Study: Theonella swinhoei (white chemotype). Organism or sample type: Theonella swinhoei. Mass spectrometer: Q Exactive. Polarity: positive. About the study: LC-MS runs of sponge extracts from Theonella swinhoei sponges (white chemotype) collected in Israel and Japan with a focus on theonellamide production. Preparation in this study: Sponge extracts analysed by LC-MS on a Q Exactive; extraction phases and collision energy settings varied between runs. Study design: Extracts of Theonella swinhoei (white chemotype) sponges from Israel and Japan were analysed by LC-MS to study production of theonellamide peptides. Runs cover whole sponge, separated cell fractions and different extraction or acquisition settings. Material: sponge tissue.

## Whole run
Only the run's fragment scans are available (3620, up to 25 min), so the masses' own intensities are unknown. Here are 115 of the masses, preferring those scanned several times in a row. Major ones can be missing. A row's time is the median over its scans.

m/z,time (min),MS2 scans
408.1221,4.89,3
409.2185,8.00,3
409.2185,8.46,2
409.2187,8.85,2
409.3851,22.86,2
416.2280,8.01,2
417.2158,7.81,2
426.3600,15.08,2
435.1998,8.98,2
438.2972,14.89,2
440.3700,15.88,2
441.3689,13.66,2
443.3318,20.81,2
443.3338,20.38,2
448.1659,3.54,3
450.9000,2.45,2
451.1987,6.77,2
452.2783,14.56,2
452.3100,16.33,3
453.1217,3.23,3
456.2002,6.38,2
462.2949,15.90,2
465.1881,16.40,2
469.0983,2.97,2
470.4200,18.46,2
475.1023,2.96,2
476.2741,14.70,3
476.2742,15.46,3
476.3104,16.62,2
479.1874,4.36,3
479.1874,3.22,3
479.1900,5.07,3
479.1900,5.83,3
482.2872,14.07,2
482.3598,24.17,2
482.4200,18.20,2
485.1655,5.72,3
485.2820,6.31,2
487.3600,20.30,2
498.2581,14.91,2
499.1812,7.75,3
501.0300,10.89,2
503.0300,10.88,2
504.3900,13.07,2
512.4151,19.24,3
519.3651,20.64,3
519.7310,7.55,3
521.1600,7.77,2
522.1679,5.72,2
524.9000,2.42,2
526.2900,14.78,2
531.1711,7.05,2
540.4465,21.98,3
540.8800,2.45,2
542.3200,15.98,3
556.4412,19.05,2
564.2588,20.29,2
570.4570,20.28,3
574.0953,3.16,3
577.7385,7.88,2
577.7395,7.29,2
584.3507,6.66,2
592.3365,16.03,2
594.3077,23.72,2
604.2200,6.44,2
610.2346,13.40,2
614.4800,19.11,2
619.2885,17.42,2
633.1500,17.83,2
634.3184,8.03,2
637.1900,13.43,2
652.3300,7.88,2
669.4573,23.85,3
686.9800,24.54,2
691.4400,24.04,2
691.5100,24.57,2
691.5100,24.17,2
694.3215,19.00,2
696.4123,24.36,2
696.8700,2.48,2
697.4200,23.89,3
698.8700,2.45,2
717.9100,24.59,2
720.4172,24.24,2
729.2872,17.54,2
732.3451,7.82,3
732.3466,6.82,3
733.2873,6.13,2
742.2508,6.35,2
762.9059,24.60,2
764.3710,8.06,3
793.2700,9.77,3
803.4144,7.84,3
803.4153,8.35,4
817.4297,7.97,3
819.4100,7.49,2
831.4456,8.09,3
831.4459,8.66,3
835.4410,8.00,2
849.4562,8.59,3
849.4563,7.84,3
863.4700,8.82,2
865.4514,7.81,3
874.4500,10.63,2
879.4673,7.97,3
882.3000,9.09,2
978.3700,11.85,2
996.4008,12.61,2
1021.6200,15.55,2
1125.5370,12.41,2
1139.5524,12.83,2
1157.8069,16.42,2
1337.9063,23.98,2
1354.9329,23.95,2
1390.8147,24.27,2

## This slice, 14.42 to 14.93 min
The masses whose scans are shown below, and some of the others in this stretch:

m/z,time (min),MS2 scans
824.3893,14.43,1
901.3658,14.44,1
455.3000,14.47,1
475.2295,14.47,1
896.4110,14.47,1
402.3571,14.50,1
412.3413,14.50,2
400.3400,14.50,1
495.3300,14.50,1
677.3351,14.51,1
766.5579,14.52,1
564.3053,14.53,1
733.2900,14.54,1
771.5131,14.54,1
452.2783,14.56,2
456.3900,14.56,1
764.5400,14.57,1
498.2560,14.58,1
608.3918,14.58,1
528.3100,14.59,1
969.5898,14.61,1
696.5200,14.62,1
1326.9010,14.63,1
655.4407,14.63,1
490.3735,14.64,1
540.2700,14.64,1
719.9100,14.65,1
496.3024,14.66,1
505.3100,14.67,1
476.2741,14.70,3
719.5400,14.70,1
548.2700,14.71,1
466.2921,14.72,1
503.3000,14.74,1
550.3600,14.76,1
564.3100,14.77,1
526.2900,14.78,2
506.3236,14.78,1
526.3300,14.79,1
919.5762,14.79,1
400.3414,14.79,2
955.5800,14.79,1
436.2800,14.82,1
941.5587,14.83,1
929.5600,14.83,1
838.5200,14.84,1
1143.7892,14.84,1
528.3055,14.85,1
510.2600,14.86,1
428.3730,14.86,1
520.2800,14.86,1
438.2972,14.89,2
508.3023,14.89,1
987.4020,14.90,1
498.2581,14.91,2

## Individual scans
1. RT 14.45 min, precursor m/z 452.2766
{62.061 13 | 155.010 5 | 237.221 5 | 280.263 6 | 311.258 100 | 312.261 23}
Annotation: lysophosphatidylethanolamine; LPE 16:1; C21H42NO7P; [M+H]+.
Fragment ions:
  m/z 237.221 C16H29O+
  m/z 155.010 C3H8O5P+
  m/z 62.061 C2H8NO+

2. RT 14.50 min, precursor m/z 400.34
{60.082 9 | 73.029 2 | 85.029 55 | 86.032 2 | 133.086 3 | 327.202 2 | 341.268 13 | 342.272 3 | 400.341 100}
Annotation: [M+H]+ of CAR 16:0, C23H45NO4 (rule-based lipid annotation). The spectrum gives chain length, not branching or attachment site.
Fragment ions:
  m/z 400.341 C23H46NO4+ (precursor)
  m/z 85.029 C4H5O2+
  m/z 73.029 C3H5O2+
  m/z 60.082 C3H10N+

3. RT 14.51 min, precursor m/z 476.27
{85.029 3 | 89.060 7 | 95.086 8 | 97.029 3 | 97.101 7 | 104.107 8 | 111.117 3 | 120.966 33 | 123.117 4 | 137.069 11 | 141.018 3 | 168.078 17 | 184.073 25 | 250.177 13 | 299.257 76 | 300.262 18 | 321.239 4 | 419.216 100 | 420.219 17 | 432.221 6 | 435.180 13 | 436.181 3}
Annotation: By mass alone: 104.107 C5H14NO+, 97.101 C7H13+, 95.086 C7H11+, 89.060 C4H9O2+.

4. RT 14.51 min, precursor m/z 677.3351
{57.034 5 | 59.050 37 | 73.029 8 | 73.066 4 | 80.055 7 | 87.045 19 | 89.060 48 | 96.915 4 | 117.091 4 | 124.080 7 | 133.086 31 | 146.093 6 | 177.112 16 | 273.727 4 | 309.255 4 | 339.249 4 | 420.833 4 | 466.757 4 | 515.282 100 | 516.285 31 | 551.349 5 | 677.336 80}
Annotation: By mass alone: 146.093 C5H12N3O2+, 89.060 C4H9O2+, 87.045 C4H7O2+, 73.029 C3H5O2+, 59.050 C3H7O+.

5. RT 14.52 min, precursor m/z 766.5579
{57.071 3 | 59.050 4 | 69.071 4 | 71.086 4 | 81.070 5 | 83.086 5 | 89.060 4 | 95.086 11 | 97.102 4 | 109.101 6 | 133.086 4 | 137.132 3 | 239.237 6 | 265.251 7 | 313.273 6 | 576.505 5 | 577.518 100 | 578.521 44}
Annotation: [M+NH4]+ of PG 34:1, C40H77O10P (rule-based lipid annotation).
Fragment ions:
  m/z 109.101 C8H13+
  m/z 97.102 C7H13+
  m/z 95.086 C7H11+
  m/z 83.086 C6H11+
  m/z 81.070 C6H9+
  m/z 71.086 C5H11+
  m/z 59.050 C3H7O+

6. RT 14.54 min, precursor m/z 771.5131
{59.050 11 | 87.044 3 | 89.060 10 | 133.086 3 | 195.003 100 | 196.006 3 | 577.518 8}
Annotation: By mass alone: 89.060 C4H9O2+, 59.050 C3H7O+.

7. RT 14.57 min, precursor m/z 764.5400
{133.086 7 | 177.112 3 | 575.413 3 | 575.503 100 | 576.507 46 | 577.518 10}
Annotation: phosphatidylglycerol (or its isomer BMP); PG 34:2; C40H75O10P; [M+NH4]+.
Fragment ions:
  m/z 575.503 C37H67O4+

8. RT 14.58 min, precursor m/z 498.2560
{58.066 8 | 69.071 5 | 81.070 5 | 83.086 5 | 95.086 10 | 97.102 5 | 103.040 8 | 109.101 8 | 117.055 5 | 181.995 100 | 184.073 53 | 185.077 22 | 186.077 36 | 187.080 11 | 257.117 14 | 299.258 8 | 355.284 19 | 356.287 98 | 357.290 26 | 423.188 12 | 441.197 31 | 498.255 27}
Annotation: By mass alone: 109.101 C8H13+, 103.040 C4H7O3+, 95.086 C7H11+, 83.086 C6H11+, 81.070 C6H9+.

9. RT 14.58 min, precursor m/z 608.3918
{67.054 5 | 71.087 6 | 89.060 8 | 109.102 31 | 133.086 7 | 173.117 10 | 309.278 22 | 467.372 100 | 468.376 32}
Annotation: By mass alone: 133.086 C6H13O3+, 109.102 C8H13+, 89.060 C4H9O2+.

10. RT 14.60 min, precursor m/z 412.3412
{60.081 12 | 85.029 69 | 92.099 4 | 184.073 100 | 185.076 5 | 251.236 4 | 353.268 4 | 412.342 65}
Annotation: Fragments are those of a acylcarnitine. Mass fits CAR 17:1, C24H45NO4, as [M+H]+.
Fragment ions:
  m/z 412.342 C24H46NO4+ (precursor)
  m/z 85.029 C4H5O2+
  m/z 60.081 C3H10N+

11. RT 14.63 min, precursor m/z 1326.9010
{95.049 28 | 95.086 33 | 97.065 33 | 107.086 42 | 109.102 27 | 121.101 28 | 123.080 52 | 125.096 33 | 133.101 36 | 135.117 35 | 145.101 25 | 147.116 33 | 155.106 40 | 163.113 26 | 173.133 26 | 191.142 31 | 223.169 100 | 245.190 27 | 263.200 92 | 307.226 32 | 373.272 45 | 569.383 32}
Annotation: By mass alone: 173.133 C13H17+, 163.113 C11H15O+, 135.117 C10H15+, 133.101 C10H13+, 125.096 C8H13O+, 123.080 C8H11O+, 121.101 C9H13+, 109.102 C8H13+, 107.086 C8H11+, 97.065 C6H9O+, 95.086 C7H11+, 95.049 C6H7O+.

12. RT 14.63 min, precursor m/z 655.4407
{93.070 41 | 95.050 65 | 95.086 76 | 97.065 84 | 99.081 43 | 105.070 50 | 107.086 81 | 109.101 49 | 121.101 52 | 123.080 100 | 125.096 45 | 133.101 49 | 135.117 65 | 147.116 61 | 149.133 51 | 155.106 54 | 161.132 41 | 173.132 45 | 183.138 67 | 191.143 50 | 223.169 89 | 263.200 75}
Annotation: By mass alone: 173.132 C13H17+, 149.133 C11H17+, 135.117 C10H15+, 133.101 C10H13+, 123.080 C8H11O+, 121.101 C9H13+, 109.101 C8H13+, 107.086 C8H11+, 105.070 C8H9+, 99.081 C6H11O+, 97.065 C6H9O+, 95.086 C7H11+, 95.050 C6H7O+, 93.070 C7H9+.

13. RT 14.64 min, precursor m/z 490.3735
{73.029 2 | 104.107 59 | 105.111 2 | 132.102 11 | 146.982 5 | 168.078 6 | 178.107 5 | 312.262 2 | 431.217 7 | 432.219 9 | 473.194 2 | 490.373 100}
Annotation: By mass alone: 104.107 C5H14NO+.

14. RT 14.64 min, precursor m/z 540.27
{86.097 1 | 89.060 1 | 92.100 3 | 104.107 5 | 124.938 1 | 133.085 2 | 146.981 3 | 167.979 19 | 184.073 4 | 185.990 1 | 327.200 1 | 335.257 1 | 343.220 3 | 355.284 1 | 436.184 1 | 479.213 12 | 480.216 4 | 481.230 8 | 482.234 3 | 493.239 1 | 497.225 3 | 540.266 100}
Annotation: By mass alone: 104.107 C5H14NO+, 89.060 C4H9O2+, 86.097 C5H12N+.

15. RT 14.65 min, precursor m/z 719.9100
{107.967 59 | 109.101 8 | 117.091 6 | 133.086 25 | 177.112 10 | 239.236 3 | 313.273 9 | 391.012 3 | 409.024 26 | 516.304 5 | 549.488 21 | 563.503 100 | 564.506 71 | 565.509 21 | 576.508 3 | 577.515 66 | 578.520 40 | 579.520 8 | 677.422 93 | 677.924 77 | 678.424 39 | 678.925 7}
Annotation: By mass alone: 117.091 C6H13O2+, 109.101 C8H13+.

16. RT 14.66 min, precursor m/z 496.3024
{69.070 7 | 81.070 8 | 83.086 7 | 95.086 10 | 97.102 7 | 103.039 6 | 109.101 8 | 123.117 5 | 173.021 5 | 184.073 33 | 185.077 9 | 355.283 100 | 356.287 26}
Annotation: By mass alone: 123.117 C9H15+, 109.101 C8H13+, 103.039 C4H7O3+, 97.102 C7H13+, 95.086 C7H11+, 83.086 C6H11+, 81.070 C6H9+, 69.070 C5H9+.

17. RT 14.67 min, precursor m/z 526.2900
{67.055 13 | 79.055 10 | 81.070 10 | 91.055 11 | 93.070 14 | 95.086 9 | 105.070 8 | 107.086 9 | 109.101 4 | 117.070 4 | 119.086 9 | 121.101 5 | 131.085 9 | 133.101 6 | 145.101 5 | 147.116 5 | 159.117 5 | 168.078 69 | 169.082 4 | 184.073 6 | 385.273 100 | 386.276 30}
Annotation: Level 4: C27H45NO7P+.
Fragment ions:
  m/z 184.073 C5H15NO4P+
  m/z 168.078 C5H15NO3P+
  m/z 159.117 C12H15+
  m/z 147.116 C11H15+
  m/z 145.101 C11H13+
  m/z 133.101 C10H13+
  m/z 131.085 C10H11+
  m/z 121.101 C9H13+
  m/z 119.086 C9H11+
  m/z 117.070 C9H9+
  m/z 107.086 C8H11+
  m/z 105.070 C8H9+
  m/z 95.086 C7H11+
  m/z 93.070 C7H9+
  m/z 91.055 C7H7+
  m/z 81.070 C6H9+
  m/z 79.055 C6H7+
  m/z 67.055 C5H7+

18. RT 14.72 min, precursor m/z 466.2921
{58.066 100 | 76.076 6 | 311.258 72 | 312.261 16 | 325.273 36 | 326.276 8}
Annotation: LPE 17:1, C22H44NO7P, [M+H]+; lysophosphatidylethanolamine by its class-specific fragments.
Fragment ions:
  m/z 76.076 C3H10NO+
  m/z 58.066 C3H8N+

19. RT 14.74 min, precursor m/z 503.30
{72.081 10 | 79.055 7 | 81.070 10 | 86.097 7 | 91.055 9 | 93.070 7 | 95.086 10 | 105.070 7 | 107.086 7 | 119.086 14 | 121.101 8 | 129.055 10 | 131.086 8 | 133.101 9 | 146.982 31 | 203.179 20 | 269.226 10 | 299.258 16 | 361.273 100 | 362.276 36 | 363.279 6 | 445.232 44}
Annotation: By mass alone: 133.101 C10H13+, 131.086 C10H11+, 129.055 C6H9O3+, 121.101 C9H13+, 119.086 C9H11+, 107.086 C8H11+, 105.070 C8H9+, 95.086 C7H11+, 93.070 C7H9+, 91.055 C7H7+, 86.097 C5H12N+, 81.070 C6H9+, 79.055 C6H7+, 72.081 C4H10N+.

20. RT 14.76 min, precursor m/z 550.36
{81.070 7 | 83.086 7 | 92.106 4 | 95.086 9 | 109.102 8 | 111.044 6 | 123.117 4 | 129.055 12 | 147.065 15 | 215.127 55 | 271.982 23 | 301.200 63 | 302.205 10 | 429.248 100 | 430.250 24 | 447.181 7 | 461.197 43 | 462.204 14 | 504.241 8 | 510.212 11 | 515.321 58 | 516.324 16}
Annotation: By mass alone: 129.055 C6H9O3+, 111.044 C6H7O2+, 109.102 C8H13+, 95.086 C7H11+, 83.086 C6H11+, 81.070 C6H9+.

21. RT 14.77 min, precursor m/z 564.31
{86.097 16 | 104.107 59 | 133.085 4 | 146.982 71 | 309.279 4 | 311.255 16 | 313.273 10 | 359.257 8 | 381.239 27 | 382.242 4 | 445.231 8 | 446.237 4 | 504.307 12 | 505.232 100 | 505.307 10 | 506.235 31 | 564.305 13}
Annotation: By mass alone: 104.107 C5H14NO+, 86.097 C5H12N+.

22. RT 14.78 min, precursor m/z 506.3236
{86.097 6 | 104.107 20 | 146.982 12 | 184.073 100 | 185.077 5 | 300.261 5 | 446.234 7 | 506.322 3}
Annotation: By mass alone: 104.107 C5H14NO+, 86.097 C5H12N+.

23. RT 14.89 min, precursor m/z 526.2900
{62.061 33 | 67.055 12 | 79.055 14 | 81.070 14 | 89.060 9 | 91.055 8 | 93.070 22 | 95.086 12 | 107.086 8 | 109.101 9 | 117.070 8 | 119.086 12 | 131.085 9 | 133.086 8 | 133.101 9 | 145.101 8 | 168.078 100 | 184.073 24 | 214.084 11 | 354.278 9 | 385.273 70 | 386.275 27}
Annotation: Formula only (level 4): ion C27H45NO7P+; adduct uncertain.
Fragment ions:
  m/z 214.084 C6H17NO5P+
  m/z 184.073 C5H15NO4P+
  m/z 168.078 C5H15NO3P+
  m/z 145.101 C11H13+
  m/z 133.101 C10H13+
  m/z 131.085 C10H11+
  m/z 119.086 C9H11+
  m/z 117.070 C9H9+
  m/z 109.101 C8H13+
  m/z 107.086 C8H11+
  m/z 95.086 C7H11+
  m/z 93.070 C7H9+
  m/z 91.055 C7H7+
  m/z 81.070 C6H9+
  m/z 79.055 C6H7+
  m/z 67.055 C5H7+
  m/z 62.061 C2H8NO+

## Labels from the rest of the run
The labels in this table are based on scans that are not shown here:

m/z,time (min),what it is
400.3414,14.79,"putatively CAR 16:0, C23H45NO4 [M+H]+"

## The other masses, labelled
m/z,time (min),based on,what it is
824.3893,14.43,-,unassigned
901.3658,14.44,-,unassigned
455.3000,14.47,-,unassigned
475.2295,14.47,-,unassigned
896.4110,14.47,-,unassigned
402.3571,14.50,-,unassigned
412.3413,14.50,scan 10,"CAR 17:1, C24H45NO4 [M+H]+"
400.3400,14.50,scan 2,"CAR 16:0, C23H45NO4 [M+H]+"
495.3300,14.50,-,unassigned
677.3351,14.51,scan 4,unassigned
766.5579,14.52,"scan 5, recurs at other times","PG 34:1 or its isomer BMP, C40H77O10P [M+NH4]+ (perhaps background, or a peak's tail)"
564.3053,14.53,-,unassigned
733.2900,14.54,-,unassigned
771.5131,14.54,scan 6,unassigned
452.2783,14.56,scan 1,"LPE 16:1, C21H42NO7P [M+H]+"
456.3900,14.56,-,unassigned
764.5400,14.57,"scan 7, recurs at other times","PG 34:2 or its isomer BMP, C40H75O10P [M+NH4]+ (perhaps background, or a peak's tail)"
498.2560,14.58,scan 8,unassigned
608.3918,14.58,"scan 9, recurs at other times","unassigned (perhaps background, or a peak's tail)"
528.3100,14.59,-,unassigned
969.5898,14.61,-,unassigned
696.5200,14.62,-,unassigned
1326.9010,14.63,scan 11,unassigned
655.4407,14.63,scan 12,unassigned
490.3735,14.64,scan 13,unassigned
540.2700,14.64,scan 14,unassigned
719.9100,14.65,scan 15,unassigned
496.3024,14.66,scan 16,unassigned
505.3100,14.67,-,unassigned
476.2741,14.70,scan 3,unassigned
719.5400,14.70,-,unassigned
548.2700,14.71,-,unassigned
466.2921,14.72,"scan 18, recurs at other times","LPE 17:1, C22H44NO7P [M+H]+ (perhaps background, or a peak's tail)"
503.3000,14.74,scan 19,unassigned
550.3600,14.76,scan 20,unassigned
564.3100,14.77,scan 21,unassigned
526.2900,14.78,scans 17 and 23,C27H45NO7P+
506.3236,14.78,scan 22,unassigned
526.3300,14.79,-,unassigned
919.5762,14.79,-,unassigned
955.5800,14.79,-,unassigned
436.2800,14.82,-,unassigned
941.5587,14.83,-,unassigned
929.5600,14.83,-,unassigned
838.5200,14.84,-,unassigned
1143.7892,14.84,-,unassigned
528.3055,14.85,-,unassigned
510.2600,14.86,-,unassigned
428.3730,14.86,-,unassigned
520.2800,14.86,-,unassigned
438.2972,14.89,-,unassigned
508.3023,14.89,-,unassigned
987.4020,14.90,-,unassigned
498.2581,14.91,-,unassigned